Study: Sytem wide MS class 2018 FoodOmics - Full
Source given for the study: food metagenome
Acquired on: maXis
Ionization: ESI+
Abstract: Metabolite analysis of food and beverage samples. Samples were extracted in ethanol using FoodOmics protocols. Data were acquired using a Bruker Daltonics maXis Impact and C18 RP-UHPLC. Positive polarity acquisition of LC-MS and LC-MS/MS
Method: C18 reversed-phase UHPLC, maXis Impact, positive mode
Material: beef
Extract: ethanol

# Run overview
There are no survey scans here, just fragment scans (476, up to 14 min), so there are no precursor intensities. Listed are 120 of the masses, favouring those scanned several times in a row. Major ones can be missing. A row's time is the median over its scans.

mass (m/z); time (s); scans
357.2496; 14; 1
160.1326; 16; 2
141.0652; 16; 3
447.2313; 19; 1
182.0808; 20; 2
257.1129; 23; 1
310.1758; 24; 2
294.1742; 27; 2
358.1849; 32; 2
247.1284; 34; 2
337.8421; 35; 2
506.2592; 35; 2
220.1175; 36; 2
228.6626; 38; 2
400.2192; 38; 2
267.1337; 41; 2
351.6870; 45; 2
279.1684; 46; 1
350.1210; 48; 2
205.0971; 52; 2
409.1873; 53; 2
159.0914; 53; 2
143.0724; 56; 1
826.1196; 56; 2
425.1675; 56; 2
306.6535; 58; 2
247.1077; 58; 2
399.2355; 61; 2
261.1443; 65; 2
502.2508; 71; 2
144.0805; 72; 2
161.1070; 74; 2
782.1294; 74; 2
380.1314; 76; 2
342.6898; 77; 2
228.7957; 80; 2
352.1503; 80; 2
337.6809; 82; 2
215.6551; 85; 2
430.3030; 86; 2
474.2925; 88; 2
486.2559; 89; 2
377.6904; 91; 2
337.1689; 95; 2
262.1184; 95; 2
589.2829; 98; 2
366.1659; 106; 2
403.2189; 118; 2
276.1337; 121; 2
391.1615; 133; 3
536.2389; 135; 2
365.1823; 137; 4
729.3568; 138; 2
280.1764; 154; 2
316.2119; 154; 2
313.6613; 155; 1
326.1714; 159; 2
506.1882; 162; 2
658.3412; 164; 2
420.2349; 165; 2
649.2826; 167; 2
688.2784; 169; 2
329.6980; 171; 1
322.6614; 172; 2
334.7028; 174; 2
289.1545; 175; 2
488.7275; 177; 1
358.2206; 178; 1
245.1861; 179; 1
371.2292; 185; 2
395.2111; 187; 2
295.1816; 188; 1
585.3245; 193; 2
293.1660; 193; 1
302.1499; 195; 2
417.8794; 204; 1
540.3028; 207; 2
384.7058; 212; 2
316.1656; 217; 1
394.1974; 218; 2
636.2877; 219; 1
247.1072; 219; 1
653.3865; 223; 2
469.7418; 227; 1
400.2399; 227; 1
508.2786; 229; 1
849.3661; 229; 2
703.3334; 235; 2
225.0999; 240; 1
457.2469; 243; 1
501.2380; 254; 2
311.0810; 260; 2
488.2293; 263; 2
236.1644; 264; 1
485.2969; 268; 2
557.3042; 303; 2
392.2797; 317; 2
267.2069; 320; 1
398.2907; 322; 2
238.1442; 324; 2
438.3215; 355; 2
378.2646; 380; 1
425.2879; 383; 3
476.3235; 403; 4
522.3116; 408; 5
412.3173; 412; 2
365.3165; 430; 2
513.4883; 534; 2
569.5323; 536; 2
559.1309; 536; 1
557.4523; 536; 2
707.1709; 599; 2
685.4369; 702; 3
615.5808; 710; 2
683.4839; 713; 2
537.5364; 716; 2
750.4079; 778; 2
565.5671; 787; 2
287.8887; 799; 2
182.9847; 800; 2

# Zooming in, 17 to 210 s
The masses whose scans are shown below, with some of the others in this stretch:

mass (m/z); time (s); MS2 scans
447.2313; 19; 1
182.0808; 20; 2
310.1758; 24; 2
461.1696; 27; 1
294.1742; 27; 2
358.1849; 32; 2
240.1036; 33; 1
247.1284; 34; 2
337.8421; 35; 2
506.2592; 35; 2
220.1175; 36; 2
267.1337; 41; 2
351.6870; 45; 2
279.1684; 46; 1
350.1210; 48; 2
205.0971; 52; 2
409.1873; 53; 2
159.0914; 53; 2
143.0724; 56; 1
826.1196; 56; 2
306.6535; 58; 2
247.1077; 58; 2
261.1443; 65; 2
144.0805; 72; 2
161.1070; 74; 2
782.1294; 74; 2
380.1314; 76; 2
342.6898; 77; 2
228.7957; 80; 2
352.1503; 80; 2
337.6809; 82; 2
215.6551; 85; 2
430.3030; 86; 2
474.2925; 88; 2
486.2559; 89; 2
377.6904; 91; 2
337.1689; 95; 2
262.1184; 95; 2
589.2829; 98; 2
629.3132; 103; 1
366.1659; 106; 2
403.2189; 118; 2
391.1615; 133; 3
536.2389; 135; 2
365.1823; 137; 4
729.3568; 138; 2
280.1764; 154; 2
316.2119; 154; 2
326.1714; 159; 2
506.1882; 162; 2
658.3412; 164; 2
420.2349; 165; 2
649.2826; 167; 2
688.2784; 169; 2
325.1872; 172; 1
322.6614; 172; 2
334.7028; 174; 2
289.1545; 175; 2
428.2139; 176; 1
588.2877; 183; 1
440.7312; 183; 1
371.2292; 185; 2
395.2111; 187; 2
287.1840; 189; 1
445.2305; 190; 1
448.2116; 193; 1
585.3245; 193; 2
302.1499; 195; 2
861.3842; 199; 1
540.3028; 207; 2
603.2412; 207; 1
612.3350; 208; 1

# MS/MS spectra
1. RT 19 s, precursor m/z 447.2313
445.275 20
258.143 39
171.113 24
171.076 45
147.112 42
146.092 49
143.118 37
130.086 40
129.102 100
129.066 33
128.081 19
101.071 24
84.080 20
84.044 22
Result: Fragments with one fitting formula: 101.071 C4H9N2O+, 84.080 C5H10N+, 84.044 C4H6NO+. Often a marker: 84.080 (lysine or pipecolate immonium), 84.044 (glutamate or glutamine fragment); isomers are possible. Tentative formulas, best first: C19H32N6NaO5+ 0.35.

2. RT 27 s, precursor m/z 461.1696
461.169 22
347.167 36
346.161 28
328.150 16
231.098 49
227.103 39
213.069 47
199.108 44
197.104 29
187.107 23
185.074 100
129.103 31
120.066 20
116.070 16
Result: Fragments with one fitting formula: 120.066 C4H10NO3+, 116.070 C5H10NO2+.

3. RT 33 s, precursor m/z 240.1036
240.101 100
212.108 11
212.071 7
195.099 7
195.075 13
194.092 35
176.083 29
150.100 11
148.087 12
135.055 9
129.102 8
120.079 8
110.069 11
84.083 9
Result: Ion formula C15H14NO2+; adduct and structure open. A better scan would help confirm this.

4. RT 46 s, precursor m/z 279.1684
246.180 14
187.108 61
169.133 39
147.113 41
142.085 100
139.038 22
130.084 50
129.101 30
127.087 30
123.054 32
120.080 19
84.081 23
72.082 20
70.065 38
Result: Fragments with one fitting formula: 84.081 C5H10N+, 70.065 C4H8N+. Often a marker: 84.081 (lysine or pipecolate immonium), 70.065 (proline immonium); isomers are possible.

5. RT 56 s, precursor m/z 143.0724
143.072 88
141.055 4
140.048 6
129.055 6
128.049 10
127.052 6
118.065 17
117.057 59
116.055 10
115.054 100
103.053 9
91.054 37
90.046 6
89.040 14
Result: Precursor loses 3 H2O to 89.040. Fragments with one fitting formula: 129.055 C6H9O3+, 128.049 C9H6N+, 115.054 C9H7+, 91.054 C7H7+, 89.040 C7H5+. Often a marker: 91.054 (benzyl or tropylium); isomers are possible.

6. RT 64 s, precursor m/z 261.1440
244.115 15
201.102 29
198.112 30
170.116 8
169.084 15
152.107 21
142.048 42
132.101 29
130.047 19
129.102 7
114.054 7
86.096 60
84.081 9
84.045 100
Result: Likely gamma-Glutamylleucine, CC(C)CC(NC(=O)CCC(N)C(=O)O)C(=O)O or a close isomer (C11H20N2O5, [M+H]+).
Candidates for C11H20N2O5 [M+H]+, with the chance of each:
gamma-Glutamylleucine, CC(C)CC(NC(=O)CCC(N)C(=O)O)C(=O)O 0.47
gamma-Glu-Ile, CCC(C)C(NC(=O)CCC(N)C(=O)O)C(=O)O 0.05
CC(C)CC(NC(CCC(N)=O)C(=O)O)C(=O)O 0.04
Glu-Leu, CC(C)CC(NC(=O)C(N)CCC(=O)O)C(=O)O 0.03
not listed 0.41
Peak assignments:
198.112 C10H16NO3+ (CH5NO2 lost)
170.116 C9H16NO2+ (C2H5NO3 lost)
152.107 C9H14NO+ (C2H7NO4 lost)
132.101 C6H14NO2+ (C5H7NO3 lost)
114.054 C5H8NO2+ (C6H13NO3 lost)
86.096 C5H12N+ (C6H9NO5 lost)
84.081 C5H10N+ (C6H11NO5 lost)
84.045 C4H6NO+ (C7H15NO4 lost)

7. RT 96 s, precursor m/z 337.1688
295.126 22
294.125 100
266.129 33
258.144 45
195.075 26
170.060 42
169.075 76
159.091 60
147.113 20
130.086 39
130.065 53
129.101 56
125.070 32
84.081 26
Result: Fragments with one fitting formula: 159.091 C10H11N2+, 130.065 C9H8N+, 84.081 C5H10N+. Often a marker: 159.091 (tryptophan immonium), 130.065 (indole methylene), 84.081 (lysine or pipecolate immonium); isomers are possible.

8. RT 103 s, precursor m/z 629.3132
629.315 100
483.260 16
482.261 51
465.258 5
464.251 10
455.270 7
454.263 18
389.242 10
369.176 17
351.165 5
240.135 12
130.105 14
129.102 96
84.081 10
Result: Fragments with one fitting formula: 84.081 C5H10N+.

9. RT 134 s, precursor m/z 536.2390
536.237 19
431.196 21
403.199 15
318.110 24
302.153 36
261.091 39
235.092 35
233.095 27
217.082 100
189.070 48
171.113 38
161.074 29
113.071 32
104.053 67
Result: Likely formula C21H37N5O9S ([M+H]+, ion C21H38N5O9S+).
Peak assignments:
536.237 C21H38N5O9S+ (precursor)
431.196 C18H31N4O6S+ (C3H7NO3 lost)
318.110 C12H20N3O5S+
302.153 C13H24N3O3S+
235.092 C8H15N2O6+
217.082 C8H13N2O5+
189.070 C15H9+
171.113 C8H15N2O2+
161.074 C6H13N2OS+
113.071 C5H9N2O+
104.053 C4H10NS+

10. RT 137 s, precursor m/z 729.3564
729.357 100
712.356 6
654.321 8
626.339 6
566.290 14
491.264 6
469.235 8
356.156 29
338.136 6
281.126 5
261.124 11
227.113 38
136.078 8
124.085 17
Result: Likely formula C34H48N8O10 ([M+H]+, ion C34H49N8O10+).
Peak assignments:
729.357 C34H49N8O10+ (precursor)
712.356 C34H48N8O9+•
654.321 C32H44N7O8+ (C2H5NO2 lost)
566.290 C25H40N7O8+ (C9H9NO2 lost)

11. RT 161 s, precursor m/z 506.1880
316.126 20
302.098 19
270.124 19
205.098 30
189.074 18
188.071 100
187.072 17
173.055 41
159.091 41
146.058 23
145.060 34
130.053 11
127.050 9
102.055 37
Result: Likely formula C22H27N5O9 ([M+H]+, ion C22H28N5O9+).
Candidates for C22H27N5O9 [M+H]+, with the chance of each:
NC(CC(=O)O)C(=O)NCC(=O)NC(CCC(=O)O)C(=O)NC(Cc1c[nH]c2ccccc12)C(=O)O (in silico) 0.21
not listed 0.79
Peak assignments:
302.098 C11H16N3O7+
270.124 C15H16N3O2+
205.098 C11H13N2O2+
188.071 C11H10NO2+
187.072 C7H11N2O4+
173.055 C6H9N2O4+
159.091 C10H11N2+
146.058 C7H6N4+•
145.060 C5H9N2O3+
127.050 C5H7N2O2+
102.055 C4H8NO2+

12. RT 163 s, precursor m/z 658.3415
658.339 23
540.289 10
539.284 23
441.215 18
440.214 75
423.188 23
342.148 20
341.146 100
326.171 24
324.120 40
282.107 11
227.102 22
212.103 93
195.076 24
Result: Likely formula C28H47N7O11 ([M+H]+, ion C28H48N7O11+).
Candidates for C28H47N7O11 [M+H]+, with the chance of each:
CC(C)C(NC(=O)C(CCC(=O)O)NC(=O)C1CCCN1C(=O)C(N)CC(N)=O)C(=O)NC(C(=O)NC(C(=O)O)C(C)O)C(C)C (in silico) 0.19
not listed 0.81
Peak assignments:
658.339 C28H48N7O11+ (precursor)
212.103 C9H14N3O3+
195.076 C9H11N2O3+

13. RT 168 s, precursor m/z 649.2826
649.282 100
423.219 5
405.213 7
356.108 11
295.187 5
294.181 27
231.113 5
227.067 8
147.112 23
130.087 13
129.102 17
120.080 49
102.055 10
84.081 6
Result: Likely formula C29H40N6O11 ([M+H]+, ion C29H41N6O11+).
Candidates for C29H40N6O11 [M+H]+, with the chance of each:
NCCCCC(NC(=O)C(Cc1ccccc1)NC(=O)C(CCC(=O)O)NC(=O)C(CC(=O)O)NC(=O)C1CCC(=O)N1)C(=O)O (in silico) 0.22
not listed 0.78
Peak assignments:
649.282 C29H41N6O11+ (precursor)
294.181 C15H24N3O3+
231.113 C13H15N2O2+
147.112 C6H15N2O2+
130.087 C6H12NO2+
120.080 C8H10N+
102.055 C4H8NO2+
84.081 C5H10N+

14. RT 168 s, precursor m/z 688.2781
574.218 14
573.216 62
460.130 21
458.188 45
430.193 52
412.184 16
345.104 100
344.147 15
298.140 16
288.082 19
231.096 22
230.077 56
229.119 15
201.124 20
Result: Unassigned.

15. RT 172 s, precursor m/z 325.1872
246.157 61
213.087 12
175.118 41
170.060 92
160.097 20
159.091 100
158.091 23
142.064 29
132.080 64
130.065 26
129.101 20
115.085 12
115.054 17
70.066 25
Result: Ion formula probably C15H25N4O4+. Another ion of the same compound would help confirm this.
Peak assignments:
213.087 C9H13N2O4+ (C6H12N2 lost)
175.118 C6H15N4O2+ (C9H10O2 lost)
170.060 C11H8NO+
159.091 C10H11N2+ (C5H14N2O4 lost)
158.091 C6H12N3O2+ (C9H13NO2 lost)
142.064 C10H8N+
132.080 C9H10N+ (C6H15N3O4 lost)
130.065 C9H8N+ (C6H17N3O4 lost)
115.085 C5H11N2O+
115.054 C9H7+
70.066 C4H8N+

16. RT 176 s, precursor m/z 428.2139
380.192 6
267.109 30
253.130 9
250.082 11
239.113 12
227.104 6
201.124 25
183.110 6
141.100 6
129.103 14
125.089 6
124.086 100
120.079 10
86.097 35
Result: Fragments with one fitting formula: 86.097 C5H12N+. Often a marker: 86.097 (leucine or isoleucine immonium); isomers are possible.

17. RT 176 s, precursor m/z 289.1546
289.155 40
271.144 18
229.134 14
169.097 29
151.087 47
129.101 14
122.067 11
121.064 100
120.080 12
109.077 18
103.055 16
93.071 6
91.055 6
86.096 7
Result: Best formula C16H20N2O3 as [M+H]+; not identified further.
Peak assignments:
289.155 C16H21N2O3+ (precursor)
271.144 C16H19N2O2+ (H2O lost)
229.134 C14H17N2O+ (C2H4O2 lost)
169.097 C8H13N2O2+ (C8H8O lost)
151.087 C8H11N2O+ (C8H10O2 lost)
121.064 C8H9O+ (C8H12N2O2 lost)
120.080 C8H10N+ (C8H11NO3 lost)
109.077 C6H9N2+ (C10H12O3 lost)
103.055 C8H7+ (C8H14N2O3 lost)
91.055 C7H7+ (C9H14N2O3 lost)
86.096 C5H12N+

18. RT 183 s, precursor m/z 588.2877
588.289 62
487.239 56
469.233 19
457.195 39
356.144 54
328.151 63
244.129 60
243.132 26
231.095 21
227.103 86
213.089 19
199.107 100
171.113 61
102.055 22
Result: Ion formula probably C25H42N5O11+.
Candidates for C25H41N5O11 [M+H]+, with the chance of each:
CC(C)CC(N)C(=O)N1CCCC1C(=O)NC(CCC(=O)O)C(=O)NC(C(=O)NC(CCC(=O)O)C(=O)O)C(C)O 0.11
CC(C)CC(NC(=O)C(CCC(=O)O)NC(=O)C(NC(=O)C1CCCN1C(=O)C(N)CCC(=O)O)C(C)O)C(=O)O 0.08
CC(C)CC(NC(=O)C(CCC(=O)O)NC(=O)C1CCCN1C(=O)C(N)C(C)O)C(=O)NC(CCC(=O)O)C(=O)O (in silico) 0.05
not listed 0.76
Peak assignments:
588.289 C25H42N5O11+ (precursor)
487.239 C21H35N4O9+ (C4H7NO2 lost)
356.144 C15H22N3O7+
244.129 C10H18N3O4+
243.132 C11H19N2O4+
231.095 C4H15N4O7+
227.103 C10H15N2O4+
199.107 C9H15N2O3+
171.113 C8H15N2O2+
102.055 C4H8NO2+

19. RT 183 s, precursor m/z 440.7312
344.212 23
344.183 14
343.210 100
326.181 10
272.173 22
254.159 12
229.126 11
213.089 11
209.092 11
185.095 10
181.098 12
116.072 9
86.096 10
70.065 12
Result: Fragments with one fitting formula: 86.096 C5H12N+, 70.065 C4H8N+.

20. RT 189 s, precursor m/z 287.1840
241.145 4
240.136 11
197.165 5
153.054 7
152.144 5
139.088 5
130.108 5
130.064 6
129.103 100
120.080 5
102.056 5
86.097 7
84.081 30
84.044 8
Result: Fragments with one fitting formula: 130.064 C9H8N+, 120.080 C8H10N+, 86.097 C5H12N+, 84.081 C5H10N+, 84.044 C4H6NO+. Often a marker: 84.081 (lysine or pipecolate immonium); isomers are possible.

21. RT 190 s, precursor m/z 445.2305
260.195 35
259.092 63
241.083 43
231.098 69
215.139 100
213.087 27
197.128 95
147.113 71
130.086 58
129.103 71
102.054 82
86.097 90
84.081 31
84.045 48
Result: Fragments with one fitting formula: 102.054 C4H8NO2+, 86.097 C5H12N+, 84.081 C5H10N+, 84.045 C4H6NO+. Often a marker: 86.097 (leucine or isoleucine immonium), 84.081 (lysine or pipecolate immonium), 84.045 (glutamate or glutamine fragment); isomers are possible.

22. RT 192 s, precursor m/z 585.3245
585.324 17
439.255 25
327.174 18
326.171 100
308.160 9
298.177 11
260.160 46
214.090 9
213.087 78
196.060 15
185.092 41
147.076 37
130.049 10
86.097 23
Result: Likely formula C26H44N6O9 ([M+H]+, ion C26H45N6O9+).
Peak assignments:
585.324 C26H45N6O9+ (precursor)
439.255 C21H35N4O6+ (C5H10N2O3 lost)
326.171 C15H24N3O5+
308.160 C15H22N3O4+
298.177 C14H24N3O4+
260.160 C11H22N3O4+
196.060 C9H10NO4+
185.092 C8H13N2O3+
147.076 C5H11N2O3+
130.049 C5H8NO3+
86.097 C5H12N+

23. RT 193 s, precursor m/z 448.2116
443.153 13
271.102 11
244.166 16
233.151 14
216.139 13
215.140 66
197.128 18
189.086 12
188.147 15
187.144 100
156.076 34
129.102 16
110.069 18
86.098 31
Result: Fragments with one fitting formula: 156.076 C6H10N3O2+.

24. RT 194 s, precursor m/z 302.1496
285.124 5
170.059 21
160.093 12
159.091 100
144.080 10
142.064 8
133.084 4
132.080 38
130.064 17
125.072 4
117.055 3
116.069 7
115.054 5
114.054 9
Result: Formula C16H19N3O3, ion [M+H]+. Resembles trp-pro (NC(Cc1c[nH]c2ccccc12)C(=O)N1CCCC1C(=O)O) but not peak for peak; possibly an isomer.
Peak assignments:
285.124 C16H17N2O3+ (NH3 lost)
170.059 C11H8NO+ (C5H12N2O2 lost)
159.091 C10H11N2+ (C6H9NO3 lost)
144.080 C10H10N+ (C6H10N2O3 lost)
132.080 C9H10N+ (C7H10N2O3 lost)

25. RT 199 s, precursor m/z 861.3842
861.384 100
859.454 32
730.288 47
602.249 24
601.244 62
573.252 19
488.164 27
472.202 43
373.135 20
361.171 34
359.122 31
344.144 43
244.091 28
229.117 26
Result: No annotation.

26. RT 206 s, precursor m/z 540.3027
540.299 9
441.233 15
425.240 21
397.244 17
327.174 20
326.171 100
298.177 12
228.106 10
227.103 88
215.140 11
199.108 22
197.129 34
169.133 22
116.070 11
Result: Fragments with one fitting formula: 116.070 C5H10NO2+.

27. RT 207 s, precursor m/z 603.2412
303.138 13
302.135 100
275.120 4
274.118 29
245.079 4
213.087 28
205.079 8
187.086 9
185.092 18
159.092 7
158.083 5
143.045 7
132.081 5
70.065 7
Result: Fragments with one fitting formula: 143.045 C5H7N2O3+, 132.081 C9H10N+, 70.065 C4H8N+.

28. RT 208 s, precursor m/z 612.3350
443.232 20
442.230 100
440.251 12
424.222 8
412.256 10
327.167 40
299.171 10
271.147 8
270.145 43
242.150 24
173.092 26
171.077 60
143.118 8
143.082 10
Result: Ion formula probably C27H46N7O9+.
Peak assignments:
424.222 C24H30N3O4+
242.150 C11H20N3O3+
173.092 C7H13N2O3+
171.077 C7H11N2O3+
143.118 C7H15N2O+
143.082 C6H11N2O2+

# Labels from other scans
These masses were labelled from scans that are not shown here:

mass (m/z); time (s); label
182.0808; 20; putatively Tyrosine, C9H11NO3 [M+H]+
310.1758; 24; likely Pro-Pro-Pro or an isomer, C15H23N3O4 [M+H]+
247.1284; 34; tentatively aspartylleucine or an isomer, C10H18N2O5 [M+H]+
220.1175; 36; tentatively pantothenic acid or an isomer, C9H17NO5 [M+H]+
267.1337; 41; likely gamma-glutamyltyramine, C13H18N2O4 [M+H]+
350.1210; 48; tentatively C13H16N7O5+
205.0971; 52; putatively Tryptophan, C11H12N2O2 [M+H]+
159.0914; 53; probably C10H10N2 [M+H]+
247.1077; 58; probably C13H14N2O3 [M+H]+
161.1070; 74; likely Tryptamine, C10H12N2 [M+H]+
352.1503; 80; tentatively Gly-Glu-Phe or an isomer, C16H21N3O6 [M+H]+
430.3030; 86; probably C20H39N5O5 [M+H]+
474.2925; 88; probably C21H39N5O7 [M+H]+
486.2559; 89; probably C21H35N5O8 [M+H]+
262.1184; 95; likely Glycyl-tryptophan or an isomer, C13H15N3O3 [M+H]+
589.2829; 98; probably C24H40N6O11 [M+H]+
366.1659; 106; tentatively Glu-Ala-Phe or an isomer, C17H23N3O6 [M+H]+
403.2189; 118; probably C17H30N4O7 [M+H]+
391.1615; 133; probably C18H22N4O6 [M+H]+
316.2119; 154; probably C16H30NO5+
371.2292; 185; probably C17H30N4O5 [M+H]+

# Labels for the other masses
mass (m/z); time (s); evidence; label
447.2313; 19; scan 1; unknown
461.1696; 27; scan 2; unknown
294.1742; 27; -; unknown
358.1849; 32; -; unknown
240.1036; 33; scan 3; probably C15H14NO2+
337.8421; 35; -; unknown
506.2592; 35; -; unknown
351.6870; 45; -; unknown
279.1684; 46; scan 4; unknown
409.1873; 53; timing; probably [2M+H]+ of the molecule that gives 205.0971 (putatively Tryptophan)
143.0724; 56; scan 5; unknown
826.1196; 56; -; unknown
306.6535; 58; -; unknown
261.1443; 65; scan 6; likely gamma-Glutamylleucine or an isomer, C11H20N2O5 [M+H]+
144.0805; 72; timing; probably [M+H-NH3]+ of the molecule that gives 161.1070 (likely Tryptamine)
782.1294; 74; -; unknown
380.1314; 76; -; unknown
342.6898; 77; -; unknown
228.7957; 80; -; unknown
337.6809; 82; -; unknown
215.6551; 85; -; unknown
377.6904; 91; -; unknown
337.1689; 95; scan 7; unknown
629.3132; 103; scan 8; unknown
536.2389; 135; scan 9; probably C21H37N5O9S [M+H]+
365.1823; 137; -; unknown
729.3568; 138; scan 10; probably C34H48N8O10 [M+H]+
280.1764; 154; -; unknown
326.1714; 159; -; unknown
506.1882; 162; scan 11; probably C22H27N5O9 [M+H]+
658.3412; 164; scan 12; probably C28H47N7O11 [M+H]+
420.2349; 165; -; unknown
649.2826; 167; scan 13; probably C29H40N6O11 [M+H]+
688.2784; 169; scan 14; unknown
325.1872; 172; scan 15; tentatively C15H25N4O4+
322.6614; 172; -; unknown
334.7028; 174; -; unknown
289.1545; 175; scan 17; probably C16H20N2O3 [M+H]+
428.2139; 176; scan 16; unknown
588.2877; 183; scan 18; tentatively C25H42N5O11+
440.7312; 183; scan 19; unknown
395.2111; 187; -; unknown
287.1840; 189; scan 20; unknown
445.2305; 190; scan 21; unknown
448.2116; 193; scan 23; unknown
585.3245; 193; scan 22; probably C26H44N6O9 [M+H]+
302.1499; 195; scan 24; tentatively trp-pro or an isomer, C16H19N3O3 [M+H]+
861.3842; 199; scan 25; unknown
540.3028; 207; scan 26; unknown
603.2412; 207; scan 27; unknown
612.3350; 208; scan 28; tentatively C27H46N7O9+

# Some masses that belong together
- At 52 s, 2 masses probably come from one molecule, putatively Tryptophan (C11H12N2O2): 205.0971 [M+H]+ and 409.1873 [2M+H]+.
- At 74 s, 2 masses probably come from one molecule, likely Tryptamine (C10H12N2): 161.1070 [M+H]+ and 144.0805 [M+H-NH3]+.